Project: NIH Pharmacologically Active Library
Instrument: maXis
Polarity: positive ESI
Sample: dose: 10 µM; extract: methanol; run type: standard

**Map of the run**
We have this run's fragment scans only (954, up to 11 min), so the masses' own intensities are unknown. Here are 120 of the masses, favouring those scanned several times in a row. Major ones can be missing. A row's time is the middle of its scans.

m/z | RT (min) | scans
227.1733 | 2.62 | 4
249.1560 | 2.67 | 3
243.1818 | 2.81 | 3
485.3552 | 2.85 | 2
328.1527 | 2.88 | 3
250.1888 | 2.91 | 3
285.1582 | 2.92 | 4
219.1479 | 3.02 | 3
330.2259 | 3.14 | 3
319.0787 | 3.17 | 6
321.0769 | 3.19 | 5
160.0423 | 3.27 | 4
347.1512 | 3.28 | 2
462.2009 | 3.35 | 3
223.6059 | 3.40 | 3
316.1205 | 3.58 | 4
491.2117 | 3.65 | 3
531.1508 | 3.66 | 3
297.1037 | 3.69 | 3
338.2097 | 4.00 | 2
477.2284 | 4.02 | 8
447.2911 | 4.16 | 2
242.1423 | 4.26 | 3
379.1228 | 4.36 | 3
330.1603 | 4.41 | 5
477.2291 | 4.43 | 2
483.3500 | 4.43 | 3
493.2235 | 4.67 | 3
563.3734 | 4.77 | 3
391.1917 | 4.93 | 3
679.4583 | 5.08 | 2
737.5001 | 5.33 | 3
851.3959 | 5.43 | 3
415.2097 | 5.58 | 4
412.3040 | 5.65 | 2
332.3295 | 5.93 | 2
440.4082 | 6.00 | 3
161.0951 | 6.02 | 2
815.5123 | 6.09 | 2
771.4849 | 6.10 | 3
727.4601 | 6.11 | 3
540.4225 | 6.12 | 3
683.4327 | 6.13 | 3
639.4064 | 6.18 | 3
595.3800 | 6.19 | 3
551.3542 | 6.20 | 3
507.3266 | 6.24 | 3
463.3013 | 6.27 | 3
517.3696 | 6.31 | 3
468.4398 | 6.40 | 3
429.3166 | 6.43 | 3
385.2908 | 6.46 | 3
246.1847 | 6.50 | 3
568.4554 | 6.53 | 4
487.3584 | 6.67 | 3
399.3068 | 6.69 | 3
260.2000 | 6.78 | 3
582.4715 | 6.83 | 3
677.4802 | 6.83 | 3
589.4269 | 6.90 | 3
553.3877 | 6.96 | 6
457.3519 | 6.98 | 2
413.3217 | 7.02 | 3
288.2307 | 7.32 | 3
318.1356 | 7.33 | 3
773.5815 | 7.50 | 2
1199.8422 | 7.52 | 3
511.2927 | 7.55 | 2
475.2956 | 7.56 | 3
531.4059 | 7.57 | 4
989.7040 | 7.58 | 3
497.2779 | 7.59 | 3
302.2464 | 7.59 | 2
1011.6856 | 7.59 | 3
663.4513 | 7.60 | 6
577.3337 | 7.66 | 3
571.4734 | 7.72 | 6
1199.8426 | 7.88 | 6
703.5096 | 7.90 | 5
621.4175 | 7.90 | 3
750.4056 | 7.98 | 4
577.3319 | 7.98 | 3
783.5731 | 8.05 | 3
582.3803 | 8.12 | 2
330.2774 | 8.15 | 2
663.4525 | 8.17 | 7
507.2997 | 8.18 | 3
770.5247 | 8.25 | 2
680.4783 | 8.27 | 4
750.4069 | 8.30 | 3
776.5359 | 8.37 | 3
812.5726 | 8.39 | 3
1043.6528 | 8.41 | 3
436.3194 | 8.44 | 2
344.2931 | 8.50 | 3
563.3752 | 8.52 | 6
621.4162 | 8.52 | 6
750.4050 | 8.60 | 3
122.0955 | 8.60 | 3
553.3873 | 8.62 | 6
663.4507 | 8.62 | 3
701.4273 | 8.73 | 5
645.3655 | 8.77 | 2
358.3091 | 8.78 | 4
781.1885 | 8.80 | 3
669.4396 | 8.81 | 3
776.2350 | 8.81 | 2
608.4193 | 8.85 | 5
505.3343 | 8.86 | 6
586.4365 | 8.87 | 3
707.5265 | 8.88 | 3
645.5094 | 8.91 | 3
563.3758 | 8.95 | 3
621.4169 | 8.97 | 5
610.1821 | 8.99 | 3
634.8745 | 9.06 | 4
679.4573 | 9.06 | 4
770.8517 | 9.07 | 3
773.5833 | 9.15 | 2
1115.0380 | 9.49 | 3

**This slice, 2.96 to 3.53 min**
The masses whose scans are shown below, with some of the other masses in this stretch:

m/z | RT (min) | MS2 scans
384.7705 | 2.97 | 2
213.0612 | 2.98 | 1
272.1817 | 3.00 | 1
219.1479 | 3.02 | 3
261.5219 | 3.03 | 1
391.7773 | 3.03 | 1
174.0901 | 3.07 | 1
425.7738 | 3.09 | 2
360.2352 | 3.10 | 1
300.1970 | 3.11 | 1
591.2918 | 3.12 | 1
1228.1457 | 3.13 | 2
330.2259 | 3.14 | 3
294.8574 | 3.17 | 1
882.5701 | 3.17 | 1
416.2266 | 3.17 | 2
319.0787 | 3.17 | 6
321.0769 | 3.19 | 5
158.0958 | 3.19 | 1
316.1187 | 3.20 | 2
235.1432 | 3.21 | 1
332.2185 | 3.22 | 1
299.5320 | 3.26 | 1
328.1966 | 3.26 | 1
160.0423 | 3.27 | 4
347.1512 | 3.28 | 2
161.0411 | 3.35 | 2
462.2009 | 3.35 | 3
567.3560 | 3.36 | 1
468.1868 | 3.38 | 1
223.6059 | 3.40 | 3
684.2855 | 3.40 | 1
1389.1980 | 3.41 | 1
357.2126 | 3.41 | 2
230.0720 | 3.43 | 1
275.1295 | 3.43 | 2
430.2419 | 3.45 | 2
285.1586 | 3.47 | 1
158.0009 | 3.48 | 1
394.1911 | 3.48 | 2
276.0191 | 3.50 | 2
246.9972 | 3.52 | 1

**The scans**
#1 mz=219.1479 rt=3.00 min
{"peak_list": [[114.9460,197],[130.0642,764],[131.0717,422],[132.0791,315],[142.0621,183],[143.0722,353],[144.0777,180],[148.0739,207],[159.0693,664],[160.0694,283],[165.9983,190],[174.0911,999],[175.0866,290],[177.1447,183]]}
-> The ion is C13H19N2O+. Class: Indoles and derivatives.
Chance of each structure for C13H18N2O [M+H]+: 21% 5-MeO-DMT, COc1ccc2[nH]cc(CCN(C)C)c2c1 | 79% none of these
Fragment ions: 175.0866 = C10H11N2O+ loss of C3H8 | 174.0911 = C11H12NO+ loss of C2H7N | 148.0739 = C9H10NO+ loss of C4H9N | 132.0791 = C9H10N+ loss of C4H9NO | 130.0642 = C9H8N+ loss of C4H11NO

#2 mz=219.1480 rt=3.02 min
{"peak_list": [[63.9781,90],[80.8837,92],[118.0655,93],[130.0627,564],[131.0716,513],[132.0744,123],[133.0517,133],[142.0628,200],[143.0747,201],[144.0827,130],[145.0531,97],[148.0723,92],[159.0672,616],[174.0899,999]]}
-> Ion C13H19N2O+, likely [M+H]+ of C13H18N2O; structure open.
Fragment ions: 174.0899 = C11H12NO+ loss of C2H7N | 118.0655 = C8H8N+

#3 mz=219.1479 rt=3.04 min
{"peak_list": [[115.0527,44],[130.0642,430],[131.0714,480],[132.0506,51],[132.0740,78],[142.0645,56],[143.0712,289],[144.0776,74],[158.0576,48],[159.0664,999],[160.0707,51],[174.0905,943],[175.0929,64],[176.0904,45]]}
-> Ion C13H19N2O+, likely [M+H]+ of C13H18N2O; structure open. Class: Indoles and derivatives.
Fragment ions: 174.0905 = C11H12NO+ loss of C2H7N | 142.0645 = C10H8N+ | 130.0642 = C9H8N+ loss of C4H11NO | 115.0527 = C9H7+

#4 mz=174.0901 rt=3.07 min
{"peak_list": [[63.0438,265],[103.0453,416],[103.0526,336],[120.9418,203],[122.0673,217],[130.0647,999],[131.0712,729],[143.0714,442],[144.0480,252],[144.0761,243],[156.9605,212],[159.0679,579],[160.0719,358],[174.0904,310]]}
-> Ion C11H12NO+, likely [M+H]+ of C11H11NO; structure open. Much of the strong signal is not assigned to this ion.

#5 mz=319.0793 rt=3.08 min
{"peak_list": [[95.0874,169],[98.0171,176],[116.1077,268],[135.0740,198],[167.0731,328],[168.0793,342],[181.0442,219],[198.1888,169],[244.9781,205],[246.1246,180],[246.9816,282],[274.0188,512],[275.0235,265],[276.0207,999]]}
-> Best ion formula, uncertain: C16H20BrN2+. Much of the strong signal is not assigned to this ion.

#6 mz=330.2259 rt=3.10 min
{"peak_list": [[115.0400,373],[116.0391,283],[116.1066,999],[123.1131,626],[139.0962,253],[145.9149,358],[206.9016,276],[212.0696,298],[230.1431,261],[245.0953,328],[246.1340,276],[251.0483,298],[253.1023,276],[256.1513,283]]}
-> The ion is C17H32NO5+. A better scan would help confirm this. Much of the strong signal is not assigned to this ion.

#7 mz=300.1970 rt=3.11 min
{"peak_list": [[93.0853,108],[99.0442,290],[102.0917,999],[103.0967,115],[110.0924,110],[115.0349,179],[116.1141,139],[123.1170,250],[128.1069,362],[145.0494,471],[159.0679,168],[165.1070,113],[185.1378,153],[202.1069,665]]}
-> Likely magnesium adduct ion: MgC12H31NO4Na+.

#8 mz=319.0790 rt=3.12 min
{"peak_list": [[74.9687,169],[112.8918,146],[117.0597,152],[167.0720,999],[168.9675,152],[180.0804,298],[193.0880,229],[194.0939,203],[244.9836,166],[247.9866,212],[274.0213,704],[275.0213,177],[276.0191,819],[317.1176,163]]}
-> [M+H]+ of C16H19BrN2; best candidate, uncertain: Brompheniramine, CN(C)CCC(c1ccc(Br)cc1)c1ccccn1. Much of the strong signal is not assigned to this ion.

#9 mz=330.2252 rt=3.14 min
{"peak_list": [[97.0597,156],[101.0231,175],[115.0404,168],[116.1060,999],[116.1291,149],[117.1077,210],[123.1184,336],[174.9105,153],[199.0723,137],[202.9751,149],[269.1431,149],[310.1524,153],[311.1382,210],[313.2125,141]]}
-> The ion is C17H32NO5+. A better scan would help confirm this. Much of the strong signal is not assigned to this ion.

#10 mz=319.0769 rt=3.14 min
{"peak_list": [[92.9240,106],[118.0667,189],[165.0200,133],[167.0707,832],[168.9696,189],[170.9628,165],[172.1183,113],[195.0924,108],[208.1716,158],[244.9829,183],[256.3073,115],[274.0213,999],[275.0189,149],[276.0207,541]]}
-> [M+H]+ of C16H19BrN2; best candidate, uncertain: Brompheniramine, CN(C)CCC(c1ccc(Br)cc1)c1ccccn1.
Chance of each structure for C16H19BrN2 [M+H]+: 61% Brompheniramine, CN(C)CCC(c1ccc(Br)cc1)c1ccccn1 | 39% none of these
Fragment ions: 275.0189 = C13H12BrN2+ loss of C3H8 | 274.0213 = C14H13BrN+ loss of C2H7N

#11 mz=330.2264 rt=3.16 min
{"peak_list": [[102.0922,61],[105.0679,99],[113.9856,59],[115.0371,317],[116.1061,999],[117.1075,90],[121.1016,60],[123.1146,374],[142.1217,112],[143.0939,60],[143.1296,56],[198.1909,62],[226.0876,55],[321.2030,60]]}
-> Ion C17H32NO5+, likely [M+H]+ of C17H31NO5; structure open.
Fragment ions: 142.1217 = C8H16NO+ | 123.1146 = C9H15+ | 121.1016 = C9H13+ | 116.1061 = C6H14NO+ | 115.0371 = C5H7O3+ | 105.0679 = C8H9+ | 102.0922 = C5H12NO+

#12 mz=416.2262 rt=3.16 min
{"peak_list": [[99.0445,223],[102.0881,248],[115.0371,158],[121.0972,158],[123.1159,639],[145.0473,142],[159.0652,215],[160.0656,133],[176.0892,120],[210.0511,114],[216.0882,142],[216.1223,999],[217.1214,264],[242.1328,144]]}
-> Ion C20H34NO8+, likely [M+H]+ of C20H33NO8; structure open.
Chance of each structure for C20H33NO8 [M+H]+: 17% COC(=O)CCC(=O)OCCN1C(C)(C)CC(OC(=O)CCC(=O)O)CC1(C)C (in silico) | 83% none of these
Fragment ions: 217.1214 = C14H17O2+ | 216.1223 = C10H18NO4+ | 216.0882 = C9H14NO5+ | 176.0892 = C7H14NO4+ | 159.0652 = C7H11O4+ | 145.0473 = C6H9O4+ | 123.1159 = C9H15+ | 115.0371 = C5H7O3+ | 99.0445 = C5H7O2+

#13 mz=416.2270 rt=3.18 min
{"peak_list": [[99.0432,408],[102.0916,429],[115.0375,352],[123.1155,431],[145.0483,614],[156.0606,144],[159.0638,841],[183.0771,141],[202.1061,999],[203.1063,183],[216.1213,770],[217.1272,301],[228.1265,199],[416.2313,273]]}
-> Ion C20H34NO8+, likely [M+H]+ of C20H33NO8; structure open.
Chance of each structure for C20H33NO8 [M+H]+: 17% COC(=O)CCC(=O)OCCN1C(C)(C)CC(OC(=O)CCC(=O)O)CC1(C)C (in silico) | 83% none of these
Fragment ions: 416.2313 = precursor | 216.1213 = C10H18NO4+ | 203.1063 = C13H15O2+ | 202.1061 = C9H16NO4+ | 159.0638 = C7H11O4+ | 145.0483 = C6H9O4+ | 123.1155 = C9H15+ | 115.0375 = C5H7O3+ | 102.0916 = C5H12NO+ | 99.0432 = C5H7O2+

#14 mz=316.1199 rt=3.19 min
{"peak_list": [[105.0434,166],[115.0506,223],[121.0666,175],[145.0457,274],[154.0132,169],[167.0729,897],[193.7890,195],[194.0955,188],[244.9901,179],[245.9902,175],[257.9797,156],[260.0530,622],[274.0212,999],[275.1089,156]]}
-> Best ion formula, uncertain: C17H19ClN3O+. A better scan would help confirm this. Much of the strong signal is not assigned to this ion.

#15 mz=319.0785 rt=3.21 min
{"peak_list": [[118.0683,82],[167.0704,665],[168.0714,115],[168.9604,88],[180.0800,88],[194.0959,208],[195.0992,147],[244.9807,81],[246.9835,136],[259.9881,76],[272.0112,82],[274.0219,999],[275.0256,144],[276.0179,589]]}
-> [M+H]+ of C16H19BrN2; best candidate, uncertain: Brompheniramine, CN(C)CCC(c1ccc(Br)cc1)c1ccccn1. Much of the strong signal is not assigned to this ion.

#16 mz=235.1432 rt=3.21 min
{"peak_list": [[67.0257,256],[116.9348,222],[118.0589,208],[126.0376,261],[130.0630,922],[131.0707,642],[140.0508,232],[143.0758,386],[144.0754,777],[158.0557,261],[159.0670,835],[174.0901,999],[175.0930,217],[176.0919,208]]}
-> Best ion formula, uncertain: C13H19N2O2+. Much of the strong signal is not assigned to this ion.

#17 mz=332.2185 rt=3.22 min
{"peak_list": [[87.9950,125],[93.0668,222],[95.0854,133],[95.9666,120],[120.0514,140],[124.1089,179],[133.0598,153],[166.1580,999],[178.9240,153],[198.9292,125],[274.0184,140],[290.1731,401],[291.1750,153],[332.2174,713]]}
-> Ion C20H30NO3+, likely [M]+ of C20H30NO3; structure open.

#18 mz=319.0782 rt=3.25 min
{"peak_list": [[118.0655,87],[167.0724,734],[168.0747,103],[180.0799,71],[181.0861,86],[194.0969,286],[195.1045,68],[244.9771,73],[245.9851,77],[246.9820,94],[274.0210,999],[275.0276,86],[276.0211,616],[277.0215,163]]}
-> Brompheniramine, CN(C)CCC(c1ccc(Br)cc1)c1ccccn1; C16H19BrN2, [M+H]+. No standard was run.
Chance of each structure for C16H19BrN2 [M+H]+: 97% Brompheniramine, CN(C)CCC(c1ccc(Br)cc1)c1ccccn1 | 3% none of these
Fragment ions: 274.0210 = C14H13BrN+ loss of C2H7N | 118.0655 = C8H8N+

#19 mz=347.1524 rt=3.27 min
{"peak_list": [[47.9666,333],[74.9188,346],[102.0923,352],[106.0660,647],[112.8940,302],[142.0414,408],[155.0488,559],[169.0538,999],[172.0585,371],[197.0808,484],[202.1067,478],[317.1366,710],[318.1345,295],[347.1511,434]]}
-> Best ion formula, uncertain: C20H21FN2NaO+. Another ion of the same compound would help confirm this.

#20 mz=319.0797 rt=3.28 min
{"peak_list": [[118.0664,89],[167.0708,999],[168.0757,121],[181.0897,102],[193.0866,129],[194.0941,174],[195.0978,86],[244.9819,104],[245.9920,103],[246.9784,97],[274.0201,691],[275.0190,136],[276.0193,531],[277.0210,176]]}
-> [M+H]+ of C16H19BrN2; a weak lead is Brompheniramine, CN(C)CCC(c1ccc(Br)cc1)c1ccccn1 or something close to it.
Fragment ions: 275.0190 = C13H12BrN2+ loss of C3H8 | 274.0201 = C14H13BrN+ loss of C2H7N | 245.9920 = C12H9BrN+ loss of C4H11N | 118.0664 = C8H8N+

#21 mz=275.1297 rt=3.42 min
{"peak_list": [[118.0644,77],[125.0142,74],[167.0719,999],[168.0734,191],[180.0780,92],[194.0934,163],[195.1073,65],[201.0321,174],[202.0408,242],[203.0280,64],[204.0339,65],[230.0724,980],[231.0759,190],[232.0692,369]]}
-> chlorpheniramine, CN(C)CCC(c1ccc(Cl)cc1)c1ccccn1; C16H19ClN2, [M+H]+. No standard was run.
Chance of each structure for C16H19ClN2 [M+H]+: 96% chlorpheniramine, CN(C)CCC(c1ccc(Cl)cc1)c1ccccn1 | 4% none of these
Fragment ions: 230.0724 = C14H13ClN+ loss of C2H7N | 202.0408 = C12H9ClN+ (piece *C(c1ccc(Cl)cc1)c1ccccn1) | 125.0142 = C7H6Cl+ chlorobenzyl | 118.0644 = C8H8N+

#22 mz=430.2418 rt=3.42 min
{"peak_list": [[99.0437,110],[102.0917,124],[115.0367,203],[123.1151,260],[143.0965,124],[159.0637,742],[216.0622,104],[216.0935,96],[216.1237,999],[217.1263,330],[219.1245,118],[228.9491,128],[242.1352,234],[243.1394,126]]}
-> [M+H]+ of C21H35NO8, probably COC(=O)CCC(=O)OCCN1C(C)(C)CC(OC(=O)CCC(=O)OC)CC1(C)C. A better scan would help confirm this.
Chance of each structure for C21H35NO8 [M+H]+: 71% COC(=O)CCC(=O)OCCN1C(C)(C)CC(OC(=O)CCC(=O)OC)CC1(C)C | 29% none of these
Fragment ions: 242.1352 = C12H20NO4+ | 216.1237 = C10H18NO4+ | 159.0637 = C7H11O4+ (piece *CCOC(=O)CCC(=O)OC) | 123.1151 = C9H15+ | 102.0917 = C5H12NO+ | 99.0437 = C5H7O2+

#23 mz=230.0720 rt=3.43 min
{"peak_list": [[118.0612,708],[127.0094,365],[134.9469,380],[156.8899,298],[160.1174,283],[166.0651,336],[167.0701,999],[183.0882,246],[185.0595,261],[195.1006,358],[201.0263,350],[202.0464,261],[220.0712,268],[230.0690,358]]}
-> Best ion formula, uncertain: C14H13ClN+. A better scan would help confirm this. Much of the strong signal is not assigned to this ion.

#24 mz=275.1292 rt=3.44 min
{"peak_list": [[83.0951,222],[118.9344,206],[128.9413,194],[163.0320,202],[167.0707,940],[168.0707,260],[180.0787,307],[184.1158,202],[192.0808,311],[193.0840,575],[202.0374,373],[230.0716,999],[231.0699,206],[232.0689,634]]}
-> [M+H]+ of C16H19ClN2; best candidate, uncertain: chlorpheniramine, CN(C)CCC(c1ccc(Cl)cc1)c1ccccn1. Much of the strong signal is not assigned to this ion.

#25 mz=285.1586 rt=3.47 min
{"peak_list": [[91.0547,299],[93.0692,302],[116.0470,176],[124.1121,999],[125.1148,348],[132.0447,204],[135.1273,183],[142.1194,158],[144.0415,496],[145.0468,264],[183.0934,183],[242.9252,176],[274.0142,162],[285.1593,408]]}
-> [M+H]+ of C17H20N2O2; a weak lead is tropisetron, CN1C2CCC1CC(OC(=O)c1c[nH]c3ccccc13)C2 or something close to it.

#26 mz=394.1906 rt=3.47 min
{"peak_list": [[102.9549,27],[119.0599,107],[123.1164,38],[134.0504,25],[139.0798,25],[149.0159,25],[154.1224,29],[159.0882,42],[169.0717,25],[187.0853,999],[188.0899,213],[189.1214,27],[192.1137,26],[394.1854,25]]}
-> [M+H]+ of C23H24FN3O2, probably Pirenperone, Cc1nc2ccccn2c(=O)c1CCN1CCC(C(=O)c2ccc(F)cc2)CC1. Class: Organooxygen compounds.
Chance of each structure for C23H24FN3O2 [M+H]+: 87% Pirenperone, Cc1nc2ccccn2c(=O)c1CCN1CCC(C(=O)c2ccc(F)cc2)CC1 | 13% none of these

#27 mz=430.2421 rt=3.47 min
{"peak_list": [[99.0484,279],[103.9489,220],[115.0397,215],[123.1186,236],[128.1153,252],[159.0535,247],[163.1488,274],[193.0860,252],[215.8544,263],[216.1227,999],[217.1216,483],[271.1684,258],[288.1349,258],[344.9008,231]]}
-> [M+H]+ of C21H35NO8, probably COC(=O)CCC(=O)OCCN1C(C)(C)CC(OC(=O)CCC(=O)OC)CC1(C)C. A better scan would help confirm this.
Chance of each structure for C21H35NO8 [M+H]+: 71% COC(=O)CCC(=O)OCCN1C(C)(C)CC(OC(=O)CCC(=O)OC)CC1(C)C | 29% none of these
Fragment ions: 271.1684 = C18H23O2+ | 217.1216 = C14H17O2+ | 216.1227 = C10H18NO4+ | 193.0860 = C11H13O3+ | 163.1488 = C12H19+ | 115.0397 = C5H7O3+ (piece *C(=O)CCC(=O)OC)

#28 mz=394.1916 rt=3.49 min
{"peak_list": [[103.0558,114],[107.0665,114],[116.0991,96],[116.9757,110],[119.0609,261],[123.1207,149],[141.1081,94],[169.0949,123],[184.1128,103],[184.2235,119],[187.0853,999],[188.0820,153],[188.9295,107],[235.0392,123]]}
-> Pirenperone, Cc1nc2ccccn2c(=O)c1CCN1CCC(C(=O)c2ccc(F)cc2)CC1; C23H24FN3O2, [M+H]+. No standard was run.
Chance of each structure for C23H24FN3O2 [M+H]+: 95% Pirenperone, Cc1nc2ccccn2c(=O)c1CCN1CCC(C(=O)c2ccc(F)cc2)CC1 | 5% none of these
Fragment ions: 169.0949 = C8H13N2O2+ | 141.1081 = C9H14F+

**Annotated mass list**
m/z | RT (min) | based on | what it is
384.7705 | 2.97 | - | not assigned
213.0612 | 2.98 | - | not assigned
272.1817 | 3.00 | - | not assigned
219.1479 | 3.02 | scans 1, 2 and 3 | probably C13H18N2O [M+H]+
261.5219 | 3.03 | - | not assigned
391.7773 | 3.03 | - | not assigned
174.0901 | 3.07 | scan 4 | probably C11H11NO [M+H]+ (the spectrum may be mixed)
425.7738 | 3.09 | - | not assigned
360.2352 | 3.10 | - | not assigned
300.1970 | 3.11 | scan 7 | probably a magnesium adduct ion
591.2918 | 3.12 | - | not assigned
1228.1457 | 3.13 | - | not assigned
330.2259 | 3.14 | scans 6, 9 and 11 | probably C17H31NO5 [M+H]+
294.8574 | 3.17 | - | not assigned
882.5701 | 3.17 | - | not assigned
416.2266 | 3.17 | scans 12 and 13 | probably C20H33NO8 [M+H]+
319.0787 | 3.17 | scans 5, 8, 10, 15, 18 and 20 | Brompheniramine, C16H19BrN2 [M+H]+
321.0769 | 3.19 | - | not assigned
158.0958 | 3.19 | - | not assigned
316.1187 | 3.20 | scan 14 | tentatively C17H19ClN3O+ (the spectrum may be mixed)
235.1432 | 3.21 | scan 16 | tentatively C13H19N2O2+ (the spectrum may be mixed)
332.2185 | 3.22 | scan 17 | probably C20H30NO3 [M]+
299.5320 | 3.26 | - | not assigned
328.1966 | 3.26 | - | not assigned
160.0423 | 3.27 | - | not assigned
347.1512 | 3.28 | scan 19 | tentatively C20H21FN2NaO+
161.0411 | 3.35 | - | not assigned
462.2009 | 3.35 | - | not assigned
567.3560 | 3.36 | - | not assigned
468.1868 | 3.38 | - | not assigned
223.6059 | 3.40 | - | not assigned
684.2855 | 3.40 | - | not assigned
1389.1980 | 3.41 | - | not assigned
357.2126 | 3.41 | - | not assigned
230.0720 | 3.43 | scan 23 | tentatively C14H13ClN+ (the spectrum may be mixed)
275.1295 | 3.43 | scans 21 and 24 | chlorpheniramine, C16H19ClN2 [M+H]+
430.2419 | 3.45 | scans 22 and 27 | likely COC(=O)CCC(=O)OCCN1C(C)(C)CC(OC(=O)CCC(=O)OC)CC1(C)C, C21H35NO8 [M+H]+, usually a lab contaminant
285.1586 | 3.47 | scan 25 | tentatively tropisetron or an isomer, C17H20N2O2 [M+H]+
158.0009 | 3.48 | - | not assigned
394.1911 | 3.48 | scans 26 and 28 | likely Pirenperone, C23H24FN3O2 [M+H]+
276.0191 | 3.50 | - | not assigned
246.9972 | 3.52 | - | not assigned